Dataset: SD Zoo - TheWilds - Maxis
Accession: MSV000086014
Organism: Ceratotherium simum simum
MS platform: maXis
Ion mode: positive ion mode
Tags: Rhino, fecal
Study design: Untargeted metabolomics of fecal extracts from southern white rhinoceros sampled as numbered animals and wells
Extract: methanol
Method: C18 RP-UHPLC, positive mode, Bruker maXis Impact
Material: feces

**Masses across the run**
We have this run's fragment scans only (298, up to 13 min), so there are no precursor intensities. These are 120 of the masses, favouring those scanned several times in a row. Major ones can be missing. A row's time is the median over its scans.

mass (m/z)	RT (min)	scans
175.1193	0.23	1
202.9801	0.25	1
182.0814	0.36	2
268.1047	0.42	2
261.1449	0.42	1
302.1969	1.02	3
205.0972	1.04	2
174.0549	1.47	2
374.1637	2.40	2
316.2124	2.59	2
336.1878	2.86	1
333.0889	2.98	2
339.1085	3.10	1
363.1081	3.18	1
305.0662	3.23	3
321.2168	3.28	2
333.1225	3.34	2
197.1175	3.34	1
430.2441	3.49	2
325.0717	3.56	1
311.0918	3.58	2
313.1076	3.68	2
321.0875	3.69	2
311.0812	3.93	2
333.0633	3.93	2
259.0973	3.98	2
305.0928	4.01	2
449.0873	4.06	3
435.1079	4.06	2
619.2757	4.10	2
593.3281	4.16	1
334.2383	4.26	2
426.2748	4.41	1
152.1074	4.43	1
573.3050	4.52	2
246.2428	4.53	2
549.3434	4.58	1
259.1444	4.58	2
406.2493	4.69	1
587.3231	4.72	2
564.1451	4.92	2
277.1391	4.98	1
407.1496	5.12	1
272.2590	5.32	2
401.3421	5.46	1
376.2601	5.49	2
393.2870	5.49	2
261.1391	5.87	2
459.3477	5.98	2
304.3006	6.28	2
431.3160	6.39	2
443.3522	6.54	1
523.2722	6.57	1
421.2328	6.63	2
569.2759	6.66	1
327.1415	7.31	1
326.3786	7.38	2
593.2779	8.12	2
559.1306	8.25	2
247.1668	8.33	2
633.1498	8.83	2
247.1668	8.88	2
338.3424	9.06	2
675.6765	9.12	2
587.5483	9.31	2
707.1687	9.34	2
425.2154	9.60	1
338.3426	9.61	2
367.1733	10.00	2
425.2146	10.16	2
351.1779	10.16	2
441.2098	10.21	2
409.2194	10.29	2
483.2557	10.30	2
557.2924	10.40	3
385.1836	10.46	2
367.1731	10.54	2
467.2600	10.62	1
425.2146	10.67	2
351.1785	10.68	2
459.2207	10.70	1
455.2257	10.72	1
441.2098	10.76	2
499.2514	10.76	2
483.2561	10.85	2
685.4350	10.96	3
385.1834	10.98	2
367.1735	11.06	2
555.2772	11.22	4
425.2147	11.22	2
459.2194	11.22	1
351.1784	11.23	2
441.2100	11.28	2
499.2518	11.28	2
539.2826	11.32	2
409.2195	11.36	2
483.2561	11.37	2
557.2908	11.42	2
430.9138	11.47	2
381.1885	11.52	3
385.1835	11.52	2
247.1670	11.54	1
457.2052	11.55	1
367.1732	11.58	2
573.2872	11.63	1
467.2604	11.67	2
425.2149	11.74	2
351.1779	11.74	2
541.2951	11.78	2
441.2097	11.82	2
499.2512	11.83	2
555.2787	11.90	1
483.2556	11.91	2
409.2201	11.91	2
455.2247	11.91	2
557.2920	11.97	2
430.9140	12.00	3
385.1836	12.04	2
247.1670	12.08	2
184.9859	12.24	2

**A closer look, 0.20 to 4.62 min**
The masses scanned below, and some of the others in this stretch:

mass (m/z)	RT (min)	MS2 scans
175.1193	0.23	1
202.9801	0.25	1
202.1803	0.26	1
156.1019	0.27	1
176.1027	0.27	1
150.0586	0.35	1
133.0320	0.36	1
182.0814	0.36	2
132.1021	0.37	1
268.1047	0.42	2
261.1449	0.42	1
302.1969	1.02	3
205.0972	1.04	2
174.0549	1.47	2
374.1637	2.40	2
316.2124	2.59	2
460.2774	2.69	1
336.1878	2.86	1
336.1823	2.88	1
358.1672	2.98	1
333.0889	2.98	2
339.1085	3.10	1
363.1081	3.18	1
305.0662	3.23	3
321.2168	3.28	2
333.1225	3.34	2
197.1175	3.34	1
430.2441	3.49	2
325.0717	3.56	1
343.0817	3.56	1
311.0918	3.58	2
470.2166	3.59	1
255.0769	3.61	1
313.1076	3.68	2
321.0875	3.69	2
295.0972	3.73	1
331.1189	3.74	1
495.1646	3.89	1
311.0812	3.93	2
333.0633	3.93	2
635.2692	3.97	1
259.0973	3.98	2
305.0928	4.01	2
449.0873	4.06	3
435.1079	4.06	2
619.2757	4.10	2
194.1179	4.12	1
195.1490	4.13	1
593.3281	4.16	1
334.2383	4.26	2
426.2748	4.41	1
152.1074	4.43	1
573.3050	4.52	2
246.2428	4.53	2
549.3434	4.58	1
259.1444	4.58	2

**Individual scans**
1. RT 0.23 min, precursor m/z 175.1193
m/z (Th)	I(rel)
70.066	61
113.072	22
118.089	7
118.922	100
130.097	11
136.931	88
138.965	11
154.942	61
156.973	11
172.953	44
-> The ion is C6H15N4O2+. Some main peaks are unassigned, so the spectrum may be mixed.

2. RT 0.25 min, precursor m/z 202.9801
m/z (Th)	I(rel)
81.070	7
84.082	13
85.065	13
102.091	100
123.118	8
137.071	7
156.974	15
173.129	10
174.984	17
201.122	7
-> Reads as inorganic or metal-containing ion. This scan alone may not settle the call. Estimated probability 0.78.

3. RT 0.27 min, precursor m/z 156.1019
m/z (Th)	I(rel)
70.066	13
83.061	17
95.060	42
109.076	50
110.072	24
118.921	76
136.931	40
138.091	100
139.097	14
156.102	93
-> Likely formula C8H13NO2 ([M+H]+, ion C8H14NO2+).

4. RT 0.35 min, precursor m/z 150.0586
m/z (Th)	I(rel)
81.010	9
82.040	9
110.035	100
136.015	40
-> Ion formula probably C5H12NO2S+. Some main peaks are unassigned, so the spectrum may be mixed.

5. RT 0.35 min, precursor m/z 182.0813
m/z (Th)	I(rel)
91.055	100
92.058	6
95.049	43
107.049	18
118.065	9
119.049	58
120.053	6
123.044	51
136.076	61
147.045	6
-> Tyrosine, C9H11NO3, [M+H]+, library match (level 2). SMILES NC(Cc1ccc(O)cc1)C(=O)O Isomers are not excluded. Class: Organic acids and derivatives > Carboxylic acids and derivatives.
Peak assignments: m/z 136.076 C8H10NO+ tyrosine immonium | m/z 119.049 C8H7O+ (CH5NO2 lost) | m/z 118.065 C8H8N+ (CH2O2 + H2O lost) | m/z 107.049 C7H7O+ hydroxybenzyl | m/z 95.049 C6H7O+ (piece *c1ccc(O)cc1) | m/z 91.055 C7H7+ benzyl/tropylium

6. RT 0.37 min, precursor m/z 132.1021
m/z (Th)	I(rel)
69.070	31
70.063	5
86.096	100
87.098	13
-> [M+H]+ of C6H13NO2; probably Isoleucine, CCC(C)C(N)C(=O)O or a near isomer. Estimated probability 0.83. Class: Carboxylic acids and derivatives.
Peak assignments: m/z 86.096 C5H12N+ (CH2O2 lost) | m/z 69.070 C5H9+ (CH5NO2 lost)

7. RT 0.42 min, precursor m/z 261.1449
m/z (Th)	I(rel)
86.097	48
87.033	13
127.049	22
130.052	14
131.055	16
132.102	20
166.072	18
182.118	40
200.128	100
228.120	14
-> Ion formula probably C11H21N2O5+. This scan alone may not settle the call. Estimated probability 0.84.
Peak assignments: m/z 200.128 C10H18NO3+ (CH3NO2 lost) | m/z 182.118 C10H16NO2+ (CH5NO3 lost) | m/z 166.072 C5H12NO5+ (C6H9N lost) | m/z 132.102 C6H14NO2+ | m/z 86.097 C5H12N+

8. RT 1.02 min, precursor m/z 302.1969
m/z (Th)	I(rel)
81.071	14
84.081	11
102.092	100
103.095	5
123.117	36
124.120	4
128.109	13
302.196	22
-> [M+H]+ of C15H27NO5; best candidate, uncertain: CC1(C)CC(OC(=O)CCC(=O)O)CC(C)(C)N1CCO. Estimated probability 0.65.
Candidates for C15H27NO5 [M+H]+, with the chance of each: CC1(C)CC(OC(=O)CCC(=O)O)CC(C)(C)N1CCO 0.65 | CC1(C)CC(O)CC(C)(C)N1CCOC(=O)CCC(=O)O 0.05 | CCON1C(C)(C)CC(OC(=O)CCC(=O)O)CC1(C)C 0.04 | CC(O)N1C(C)(C)CC(OC(=O)CCC(=O)O)CC1(C)C 0.03 | something else 0.23
Peak assignments: m/z 302.196 precursor | m/z 123.117 C9H15+ | m/z 102.092 C5H12NO+ | m/z 84.081 C5H10N+ | m/z 81.071 C6H9+

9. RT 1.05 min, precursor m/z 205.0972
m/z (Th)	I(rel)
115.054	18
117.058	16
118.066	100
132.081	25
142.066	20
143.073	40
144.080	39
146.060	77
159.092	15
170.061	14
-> Level 2: Tryptophan | C11H12N2O2 | [M+H]+ | C(N)(Cc1c[nH]c2ccccc12)C(=O)O.
Peak assignments: m/z 170.061 C11H8NO+ (H2O + NH3 lost) | m/z 159.092 C10H11N2+ tryptophan immonium | m/z 146.060 C9H8NO+ (C2H5NO lost) | m/z 144.080 C10H10N+ (CH3NO2 lost) | m/z 143.073 C10H9N+• | m/z 142.066 C10H8N+ (CH5NO2 lost) | m/z 132.081 C9H10N+ (piece *Cc1c[nH]c2ccccc12) | m/z 118.066 C8H8N+ (piece *c1c[nH]c2ccccc12) | m/z 117.058 C8H7N+• | m/z 115.054 C9H7+ (C2H6N2O2 lost)

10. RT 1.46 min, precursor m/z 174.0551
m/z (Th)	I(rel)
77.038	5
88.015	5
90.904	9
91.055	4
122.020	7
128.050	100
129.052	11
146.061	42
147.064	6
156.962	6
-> [M+H]+ of C10H7NO2; best candidate, uncertain: 2-quinolinecarboxylic acid, O=C(O)c1ccc2ccccc2n1. Estimated probability 0.63.
Candidates for C10H7NO2 [M+H]+, with the chance of each: 2-quinolinecarboxylic acid, O=C(O)c1ccc2ccccc2n1 0.63 | something else 0.37
Peak assignments: m/z 146.061 C9H8NO+ (CO lost) | m/z 128.050 C9H6N+ (CH2O2 lost) | m/z 91.055 C7H7+ (C3HNO2 lost) | m/z 77.038 C6H5+ (C4H3NO2 lost)

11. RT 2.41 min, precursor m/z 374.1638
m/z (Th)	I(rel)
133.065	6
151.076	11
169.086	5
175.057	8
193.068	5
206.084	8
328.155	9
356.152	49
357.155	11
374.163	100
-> Likely formula C17H27NO6S ([M+H]+, ion C17H28NO6S+). Estimated probability 0.71.
Peak assignments: m/z 374.163 precursor | m/z 356.152 C17H26NO5S+ (H2O lost) | m/z 193.068 C11H13OS+ | m/z 175.057 C11H11S+ | m/z 169.086 C9H13O3+ | m/z 151.076 C9H11O2+ | m/z 133.065 C9H9O+

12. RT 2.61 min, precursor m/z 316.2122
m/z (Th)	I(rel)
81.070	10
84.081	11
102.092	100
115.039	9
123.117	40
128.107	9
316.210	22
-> Likely formula C16H29NO5 ([M+H]+, ion C16H30NO5+). Estimated probability 0.90. Class: Fatty Acyls.
Candidates for C16H29NO5 [M+H]+, with the chance of each: COC(=O)CCC(=O)OCCN1C(C)(C)CC(O)CC1(C)C 0.11 | CC1(C)CC(OC(=O)CCCC(=O)O)CC(C)(C)N1CCO (in silico) 0.03 | COC(=O)CCC(=O)OC1CC(C)(C)N(CCO)C(C)(C)C1 (in silico) 0.03 | something else 0.83
Peak assignments: m/z 316.210 precursor | m/z 128.107 C7H14NO+ | m/z 123.117 C9H15+ | m/z 115.039 C5H7O3+ | m/z 102.092 C5H12NO+ | m/z 84.081 C5H10N+ | m/z 81.070 C6H9+

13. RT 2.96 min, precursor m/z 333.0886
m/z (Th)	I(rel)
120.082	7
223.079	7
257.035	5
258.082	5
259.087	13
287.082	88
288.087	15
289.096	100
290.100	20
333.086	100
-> Likely formula C19H12N2O4 ([M+H]+, ion C19H13N2O4+).

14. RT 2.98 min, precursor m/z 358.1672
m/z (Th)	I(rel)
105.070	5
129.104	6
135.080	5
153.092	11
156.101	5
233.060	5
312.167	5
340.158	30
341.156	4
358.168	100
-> Ion formula probably C18H21FN5O2+. This scan alone may not settle the call.

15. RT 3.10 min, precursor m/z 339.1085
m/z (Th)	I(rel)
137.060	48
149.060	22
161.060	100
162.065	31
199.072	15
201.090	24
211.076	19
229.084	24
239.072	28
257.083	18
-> Ion formula probably C16H19O8+. This scan alone may not settle the call. Estimated probability 0.66.
Peak assignments: m/z 211.076 C14H11O2+ | m/z 161.060 C10H9O2+ | m/z 149.060 C9H9O2+

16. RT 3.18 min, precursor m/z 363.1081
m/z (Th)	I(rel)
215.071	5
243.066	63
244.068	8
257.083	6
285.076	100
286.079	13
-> Likely formula C18H18O8 ([M+H]+, ion C18H19O8+). Estimated probability 0.86.
Peak assignments: m/z 285.076 C16H13O5+ (C2H6O3 lost) | m/z 243.066 C14H11O4+ | m/z 215.071 C13H11O3+

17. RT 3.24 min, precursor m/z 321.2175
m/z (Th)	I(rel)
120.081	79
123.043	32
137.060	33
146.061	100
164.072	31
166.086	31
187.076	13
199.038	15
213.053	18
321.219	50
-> Likely formula C18H28N2O3 ([M+H]+, ion C18H29N2O3+). This scan alone may not settle the call. Estimated probability 0.78.
Peak assignments: m/z 321.219 precursor | m/z 166.086 C9H12NO2+ | m/z 164.072 C9H10NO2+ | m/z 146.061 C9H8NO+ | m/z 120.081 C8H10N+

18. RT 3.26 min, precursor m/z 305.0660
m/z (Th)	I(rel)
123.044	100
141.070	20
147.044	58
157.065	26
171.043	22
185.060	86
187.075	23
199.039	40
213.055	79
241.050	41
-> The ion is C15H13O7+. Estimated probability 1.00.
Peak assignments: m/z 241.050 C14H9O4+ (CH2O2 + H2O lost) | m/z 213.055 C13H9O3+ (C2H4O4 lost) | m/z 199.039 C12H7O3+ | m/z 187.075 C12H11O2+ | m/z 185.060 C12H9O2+ | m/z 157.065 C11H9O+ | m/z 147.044 C9H7O2+ | m/z 141.070 C11H9+

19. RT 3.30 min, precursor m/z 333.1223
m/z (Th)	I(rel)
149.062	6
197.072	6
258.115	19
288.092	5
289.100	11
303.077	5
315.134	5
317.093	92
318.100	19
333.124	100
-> Likely formula C20H16N2O3 ([M+H]+, ion C20H17N2O3+). Estimated probability 0.85.
Peak assignments: m/z 333.124 precursor | m/z 318.100 C19H14N2O3+• | m/z 317.093 C19H13N2O3+ (CH4 lost) | m/z 303.077 C18H11N2O3+ (C2H6 lost) | m/z 258.115 C18H14N2+• | m/z 197.072 C12H9N2O+

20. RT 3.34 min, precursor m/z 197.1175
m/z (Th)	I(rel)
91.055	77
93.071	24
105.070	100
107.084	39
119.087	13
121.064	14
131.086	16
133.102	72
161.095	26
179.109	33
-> The ion is C11H17O3+. This scan alone may not settle the call. Estimated probability 0.98.
Candidates for C11H16O3 [M+H]+, with the chance of each: Loliolide, CC1(C)CC(O)CC2(C)OC(=O)C=C12 0.24 | 1-oxacyclododec-9-ene-2,12-dione, O=C1CC=CCCCCCCC(=O)O1 0.04 | something else 0.72
Peak assignments: m/z 133.102 C10H13+ (CH2O2 + H2O lost) | m/z 131.086 C10H11+ | m/z 105.070 C8H9+ (C3H8O3 lost) | m/z 93.071 C7H9+ | m/z 91.055 C7H7+

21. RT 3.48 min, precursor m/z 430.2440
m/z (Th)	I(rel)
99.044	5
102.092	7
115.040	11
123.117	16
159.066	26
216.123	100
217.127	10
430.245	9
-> Likely COC(=O)CCC(=O)OCCN1C(C)(C)CC(OC(=O)CCC(=O)OC)CC1(C)C (C21H35NO8, [M+H]+). Estimated probability 0.78.
Candidates for C21H35NO8 [M+H]+, with the chance of each: COC(=O)CCC(=O)OCCN1C(C)(C)CC(OC(=O)CCC(=O)OC)CC1(C)C 0.78 | something else 0.22
Peak assignments: m/z 430.245 precursor | m/z 216.123 C10H18NO4+ | m/z 159.066 C7H11O4+ (piece *CCOC(=O)CCC(=O)OC) | m/z 123.117 C9H15+ | m/z 115.040 C5H7O3+ (piece *C(=O)CCC(=O)OC) | m/z 102.092 C5H12NO+ | m/z 99.044 C5H7O2+

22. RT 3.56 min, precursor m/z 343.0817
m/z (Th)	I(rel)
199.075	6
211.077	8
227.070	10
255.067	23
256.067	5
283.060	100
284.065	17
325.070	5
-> Likely formula C18H14O7 ([M+H]+, ion C18H15O7+). Estimated probability 0.73.
Peak assignments: m/z 325.070 C18H13O6+ (H2O lost) | m/z 283.060 C16H11O5+ (C2H4O2 lost) | m/z 255.067 C15H11O4+ (C3H4O3 lost) | m/z 227.070 C14H11O3+

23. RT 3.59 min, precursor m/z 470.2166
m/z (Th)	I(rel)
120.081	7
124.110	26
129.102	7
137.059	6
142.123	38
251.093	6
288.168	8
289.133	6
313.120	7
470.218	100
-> Ion formula probably C26H32NO7+. This scan alone may not settle the call.

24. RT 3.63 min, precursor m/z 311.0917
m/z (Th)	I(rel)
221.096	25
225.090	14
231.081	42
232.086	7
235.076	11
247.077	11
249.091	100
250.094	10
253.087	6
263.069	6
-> The ion is C18H15O5+. Estimated probability 1.00.
Peak assignments: m/z 253.087 C16H13O3+ (C2H2O2 lost) | m/z 249.091 C17H13O2+ (CH2O3 lost) | m/z 235.076 C16H11O2+ (C2H4O3 lost) | m/z 231.081 C17H11O+ (CH4O4 lost) | m/z 221.096 C16H13O+ (C2H2O4 lost)

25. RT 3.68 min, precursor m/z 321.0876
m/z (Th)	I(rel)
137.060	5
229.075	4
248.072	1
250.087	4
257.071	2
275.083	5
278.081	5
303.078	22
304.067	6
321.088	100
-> Likely formula C18H12N2O4 ([M+H]+, ion C18H13N2O4+). Estimated probability 0.96.
Peak assignments: m/z 321.088 precursor | m/z 303.078 C18H11N2O3+ (H2O lost) | m/z 278.081 C17H12NO3+ (HNCO lost) | m/z 257.071 C17H9N2O+ (CH2O2 + H2O lost) | m/z 250.087 C16H12NO2+ (C2HNO2 lost) | m/z 248.072 C16H10NO2+ (C2H3NO2 lost)

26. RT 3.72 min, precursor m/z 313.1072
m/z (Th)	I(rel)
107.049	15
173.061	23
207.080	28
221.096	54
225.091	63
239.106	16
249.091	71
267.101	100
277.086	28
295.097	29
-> Likely formula C18H16O5 ([M+H]+, ion C18H17O5+). Estimated probability 0.89.
Peak assignments: m/z 295.097 C18H15O4+ (H2O lost) | m/z 277.086 C18H13O3+ (2 H2O lost) | m/z 267.101 C17H15O3+ (CH2O2 lost) | m/z 249.091 C17H13O2+ (CH2O2 + H2O lost) | m/z 225.091 C15H13O2+ (C3H4O3 lost) | m/z 221.096 C16H13O+ (C2H4O4 lost) | m/z 207.080 C15H11O+ | m/z 173.061 C11H9O2+ | m/z 107.049 C7H7O+

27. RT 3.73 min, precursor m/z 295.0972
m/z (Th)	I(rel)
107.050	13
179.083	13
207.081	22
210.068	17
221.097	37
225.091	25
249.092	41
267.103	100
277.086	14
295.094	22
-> Comes out with scan 26, and the two masses fit one molecule, C18H16O5, as [M+H]+ there and [M+H-H2O]+ here. So this ion is probably C18H15O4+.
Peak assignments: m/z 277.086 C18H13O3+ (H2O lost) | m/z 267.103 C17H15O3+ (CO lost) | m/z 249.092 C17H13O2+ (CH2O2 lost) | m/z 225.091 C15H13O2+ (C3H2O2 lost) | m/z 221.097 C16H13O+ (C2H2O3 lost) | m/z 210.068 C14H10O2+• | m/z 207.081 C15H11O+ (C3H4O3 lost) | m/z 107.050 C7H7O+

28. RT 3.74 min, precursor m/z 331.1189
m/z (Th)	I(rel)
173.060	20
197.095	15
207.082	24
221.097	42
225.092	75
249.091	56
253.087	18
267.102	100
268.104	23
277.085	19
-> Likely formula C18H18O6 ([M+H]+, ion C18H19O6+). Estimated probability 0.98.
Peak assignments: m/z 277.085 C18H13O3+ (3 H2O lost) | m/z 267.102 C17H15O3+ (CH2O2 + H2O lost) | m/z 253.087 C16H13O3+ (C2H6O3 lost) | m/z 249.091 C17H13O2+ | m/z 225.092 C15H13O2+ | m/z 221.097 C16H13O+ | m/z 173.060 C11H9O2+

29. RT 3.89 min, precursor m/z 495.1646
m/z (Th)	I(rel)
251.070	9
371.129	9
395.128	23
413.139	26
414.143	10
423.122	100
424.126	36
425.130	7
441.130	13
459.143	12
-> Ion formula probably C27H27O9+. Estimated probability 0.52.
Peak assignments: m/z 459.143 C27H23O7+ (2 H2O lost) | m/z 423.122 C27H19O5+ | m/z 413.139 C26H21O5+ | m/z 395.128 C26H19O4+ | m/z 371.129 C24H19O4+ | m/z 251.070 C16H11O3+

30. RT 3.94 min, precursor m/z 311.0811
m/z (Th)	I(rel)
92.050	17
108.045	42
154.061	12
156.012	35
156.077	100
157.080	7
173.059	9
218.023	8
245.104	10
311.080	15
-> Likely Sulfadimethoxine, COc1cc(NS(=O)(=O)c2ccc(N)cc2)nc(OC)n1 (C12H14N4O4S, [M+H]+). Estimated probability 0.79. Class: Benzene and substituted derivatives.
Candidates for C12H14N4O4S [M+H]+, with the chance of each: Sulfadimethoxine, COc1cc(NS(=O)(=O)c2ccc(N)cc2)nc(OC)n1 0.79 | sulphamoprine, COc1cc(OC)nc(NS(=O)(=O)c2ccc(N)cc2)n1 0.09 | Sulfadoxine, COc1ncnc(NS(=O)(=O)c2ccc(N)cc2)c1OC 0.05 | something else 0.07
Peak assignments: m/z 311.080 precursor | m/z 245.104 C12H13N4O2+ (H2O2S lost) | m/z 218.023 C6H8N3O4S+ (piece *S(=O)(=O)Nc1cc(OC)nc(OC)n1) | m/z 156.077 C6H10N3O2+ (piece *Nc1cc(OC)nc(OC)n1) | m/z 156.012 C6H6NO2S+ (piece *S(=O)(=O)c1ccc(N)cc1) | m/z 154.061 C6H8N3O2+ (piece *Nc1cc(OC)nc(OC)n1) | m/z 108.045 C6H6NO+ | m/z 92.050 C6H6N+ (piece *c1ccc(N)cc1)

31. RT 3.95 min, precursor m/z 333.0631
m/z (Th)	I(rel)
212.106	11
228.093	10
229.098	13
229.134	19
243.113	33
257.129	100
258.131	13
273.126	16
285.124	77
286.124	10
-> Elutes with scan 30, and together they fit one molecule, C12H14N4O4S, as [M+H]+ there and [M+Na]+ here. So this ion is probably C12H14N4NaO4S+.

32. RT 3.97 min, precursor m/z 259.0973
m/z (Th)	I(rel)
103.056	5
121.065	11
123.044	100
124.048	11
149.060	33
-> Likely formula C15H14O4 ([M+H]+, ion C15H15O4+). Estimated probability 0.98.
Candidates for C15H14O4 [M+H]+, with the chance of each: Demethylvestitol, Oc1ccc(C2COc3cc(O)ccc3C2)c(O)c1 0.35 | 3'-Hydroxyequol, Oc1ccc2c(c1)OCC(c1ccc(O)c(O)c1)C2 0.03 | something else 0.62
Peak assignments: m/z 149.060 C9H9O2+ | m/z 121.065 C8H9O+

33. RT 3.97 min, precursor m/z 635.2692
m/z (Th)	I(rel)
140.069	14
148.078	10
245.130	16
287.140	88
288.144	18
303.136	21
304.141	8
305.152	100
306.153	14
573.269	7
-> Likely formula C33H38N4O9 ([M+H]+, ion C33H39N4O9+).

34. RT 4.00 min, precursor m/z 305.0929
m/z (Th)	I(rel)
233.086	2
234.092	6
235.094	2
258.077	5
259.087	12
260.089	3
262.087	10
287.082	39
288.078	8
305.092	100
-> Likely formula C18H12N2O3 ([M+H]+, ion C18H13N2O3+). Estimated probability 0.79.
Candidates for C18H12N2O3 [M+H]+, with the chance of each: O=C1NC(=O)c2c1c1c(c3[nH]c4ccccc4c23)C(=O)CCC1 0.07 | O=C1NC(=O)C(c2c[nH]c3ccccc23)=C1c1ccc(O)cc1 (in silico) 0.05 | something else 0.88
Peak assignments: m/z 305.092 precursor | m/z 287.082 C18H11N2O2+ (H2O lost) | m/z 262.087 C17H12NO2+ (HNCO lost) | m/z 259.087 C17H11N2O+ (CH2O2 lost) | m/z 234.092 C16H12NO+ (C2HNO2 lost)

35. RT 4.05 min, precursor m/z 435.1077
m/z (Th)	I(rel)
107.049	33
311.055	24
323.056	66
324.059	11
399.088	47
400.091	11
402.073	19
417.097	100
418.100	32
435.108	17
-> The ion is C24H19O8+. Estimated probability 0.99.
Peak assignments: m/z 435.108 precursor | m/z 417.097 C24H17O7+ (H2O lost) | m/z 402.073 C23H14O7+• | m/z 399.088 C24H15O6+ (2 H2O lost) | m/z 323.056 C18H11O6+ | m/z 311.055 C17H11O6+ | m/z 107.049 C7H7O+

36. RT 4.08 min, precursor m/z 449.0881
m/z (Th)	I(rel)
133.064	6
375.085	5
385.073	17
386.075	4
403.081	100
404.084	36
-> Ion formula probably C24H17O9+. This scan alone may not settle the call. Estimated probability 0.53.
Peak assignments: m/z 403.081 C23H15O7+ (CH2O2 lost) | m/z 385.073 C23H13O6+ (CH2O2 + H2O lost)

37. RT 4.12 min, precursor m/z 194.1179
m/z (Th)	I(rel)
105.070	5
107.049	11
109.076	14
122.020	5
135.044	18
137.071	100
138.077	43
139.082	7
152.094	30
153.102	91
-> Ion formula probably C11H16NO2+. Some main peaks are unassigned, so the spectrum may be mixed.

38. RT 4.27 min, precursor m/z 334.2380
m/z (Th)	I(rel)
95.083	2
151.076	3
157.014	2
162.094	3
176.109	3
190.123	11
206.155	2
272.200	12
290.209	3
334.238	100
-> The ion is C20H32NO3+. This scan alone may not settle the call.

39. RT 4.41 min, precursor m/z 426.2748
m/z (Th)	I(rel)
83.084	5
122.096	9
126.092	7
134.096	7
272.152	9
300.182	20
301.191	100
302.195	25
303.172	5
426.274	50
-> Ion formula probably C25H36N3O3+. Estimated probability 0.69.
Peak assignments: m/z 426.274 precursor | m/z 303.172 C17H23N2O3+ | m/z 301.191 C18H25N2O2+ | m/z 134.096 C9H12N+ | m/z 126.092 C7H12NO+ | m/z 122.096 C8H12N+

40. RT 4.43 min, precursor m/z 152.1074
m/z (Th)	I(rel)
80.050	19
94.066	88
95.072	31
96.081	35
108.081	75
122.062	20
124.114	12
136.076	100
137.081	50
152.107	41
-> Likely formula C9H13NO ([M+H]+, ion C9H14NO+). Estimated probability 0.87.
Peak assignments: m/z 152.107 precursor | m/z 136.076 C8H10NO+ (CH4 lost) | m/z 108.081 C7H10N+ (C2H4O lost) | m/z 96.081 C6H10N+ (C3H4O lost) | m/z 94.066 C6H8N+ (C3H6O lost) | m/z 80.050 C5H6N+ (C4H8O lost)

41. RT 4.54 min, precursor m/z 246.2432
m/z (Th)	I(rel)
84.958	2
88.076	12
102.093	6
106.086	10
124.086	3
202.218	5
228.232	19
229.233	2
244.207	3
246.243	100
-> The ion is C14H32NO2+. This scan alone may not settle the call. Estimated probability 0.98.
Peak assignments: m/z 246.243 precursor | m/z 228.232 C14H30NO+ (H2O lost)

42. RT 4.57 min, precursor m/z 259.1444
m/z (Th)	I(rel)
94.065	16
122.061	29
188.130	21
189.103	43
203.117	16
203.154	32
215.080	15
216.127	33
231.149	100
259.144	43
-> Likely formula C15H18N2O2 ([M+H]+, ion C15H19N2O2+). Estimated probability 0.75.
Candidates for C15H18N2O2 [M+H]+, with the chance of each: CCC1=C(C)C(=O)NC1=Cc1[nH]c(C=O)c(C)c1C 0.13 | something else 0.87
Peak assignments: m/z 259.144 precursor | m/z 231.149 C14H19N2O+ (CO lost) | m/z 216.127 C13H16N2O+• | m/z 189.103 C11H13N2O+ (C4H6O lost) | m/z 122.061 C7H8NO+ | m/z 94.065 C6H8N+

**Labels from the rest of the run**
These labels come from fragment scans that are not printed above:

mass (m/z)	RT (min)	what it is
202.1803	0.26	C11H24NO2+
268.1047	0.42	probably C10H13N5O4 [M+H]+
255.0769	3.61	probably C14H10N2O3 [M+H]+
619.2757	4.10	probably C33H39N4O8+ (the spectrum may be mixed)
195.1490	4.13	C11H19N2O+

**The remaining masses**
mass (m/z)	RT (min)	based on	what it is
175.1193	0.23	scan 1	probably C6H15N4O2+ (the spectrum may be mixed)
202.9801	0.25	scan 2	probably an inorganic or metal-containing ion
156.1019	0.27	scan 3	probably C8H13NO2 [M+H]+
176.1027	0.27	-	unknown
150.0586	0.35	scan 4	tentatively C5H12NO2S+ (the spectrum may be mixed)
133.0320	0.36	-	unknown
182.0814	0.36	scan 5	putatively Tyrosine, C9H11NO3 [M+H]+
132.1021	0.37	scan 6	likely Isoleucine or an isomer, C6H13NO2 [M+H]+
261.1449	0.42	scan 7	tentatively C11H21N2O5+
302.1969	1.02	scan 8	tentatively CC1(C)CC(OC(=O)CCC(=O)O)CC(C)(C)N1CCO, C15H27NO5 [M+H]+, usually a lab contaminant
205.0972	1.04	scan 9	putatively Tryptophan, C11H12N2O2 [M+H]+
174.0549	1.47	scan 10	tentatively 2-quinolinecarboxylic acid, C10H7NO2 [M+H]+
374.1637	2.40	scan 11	probably C17H27NO6S [M+H]+
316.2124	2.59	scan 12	probably C16H29NO5 [M+H]+
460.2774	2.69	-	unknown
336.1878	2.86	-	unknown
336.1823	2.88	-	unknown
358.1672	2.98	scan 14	tentatively C18H21FN5O2+
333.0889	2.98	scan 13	probably C19H12N2O4 [M+H]+
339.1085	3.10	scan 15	tentatively C16H19O8+
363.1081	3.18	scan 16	probably C18H18O8 [M+H]+
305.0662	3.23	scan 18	C15H13O7+
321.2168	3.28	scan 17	probably C18H28N2O3 [M+H]+
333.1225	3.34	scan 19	probably C20H16N2O3 [M+H]+
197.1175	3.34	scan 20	probably C11H17O3+
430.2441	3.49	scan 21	likely COC(=O)CCC(=O)OCCN1C(C)(C)CC(OC(=O)CCC(=O)OC)CC1(C)C, C21H35NO8 [M+H]+, usually a lab contaminant
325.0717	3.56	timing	probably [M+H-H2O]+ of the molecule that gives 343.0817 (C18H14O7)
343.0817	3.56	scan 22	probably C18H14O7 [M+H]+
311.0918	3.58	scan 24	C18H15O5+
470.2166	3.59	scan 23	tentatively C26H32NO7+
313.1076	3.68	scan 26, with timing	probably [M+H-H2O]+ of the molecule that gives 331.1189 (C18H18O6)
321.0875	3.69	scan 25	probably C18H12N2O4 [M+H]+
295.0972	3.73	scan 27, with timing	probably [M+H-2H2O]+ of the molecule that gives 331.1189 (C18H18O6)
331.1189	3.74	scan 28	probably C18H18O6 [M+H]+
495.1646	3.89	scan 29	tentatively C27H27O9+
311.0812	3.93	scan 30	likely Sulfadimethoxine, C12H14N4O4S [M+H]+, often an added standard
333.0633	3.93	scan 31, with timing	probably [M+Na]+ of the molecule that gives 311.0812 (likely Sulfadimethoxine), often an added standard
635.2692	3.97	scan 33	probably C33H38N4O9 [M+H]+
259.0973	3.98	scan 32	probably C15H14O4 [M+H]+
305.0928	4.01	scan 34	probably C18H12N2O3 [M+H]+
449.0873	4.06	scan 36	tentatively C24H17O9+
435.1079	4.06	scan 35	C24H19O8+
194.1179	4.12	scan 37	tentatively C11H16NO2+ (the spectrum may be mixed)
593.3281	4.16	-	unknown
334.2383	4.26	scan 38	probably C20H32NO3+
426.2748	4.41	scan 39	tentatively C25H36N3O3+
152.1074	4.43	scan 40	probably C9H13NO [M+H]+
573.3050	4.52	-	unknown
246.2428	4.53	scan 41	probably C14H32NO2+
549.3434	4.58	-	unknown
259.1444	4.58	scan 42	probably C15H18N2O2 [M+H]+

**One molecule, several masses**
- At 3.56 min, 2 masses probably come from one molecule, C18H14O7: 343.0817 [M+H]+ and 325.0717 [M+H-H2O]+.
- At 3.74 min, 3 masses probably come from one molecule, C18H18O6: 331.1189 [M+H]+, 313.1076 [M+H-H2O]+ and 295.0972 [M+H-2H2O]+.
- At 3.93 min, 2 masses probably come from one molecule, likely Sulfadimethoxine (C12H14N4O4S), often an added standard: 311.0812 [M+H]+ and 333.0633 [M+Na]+.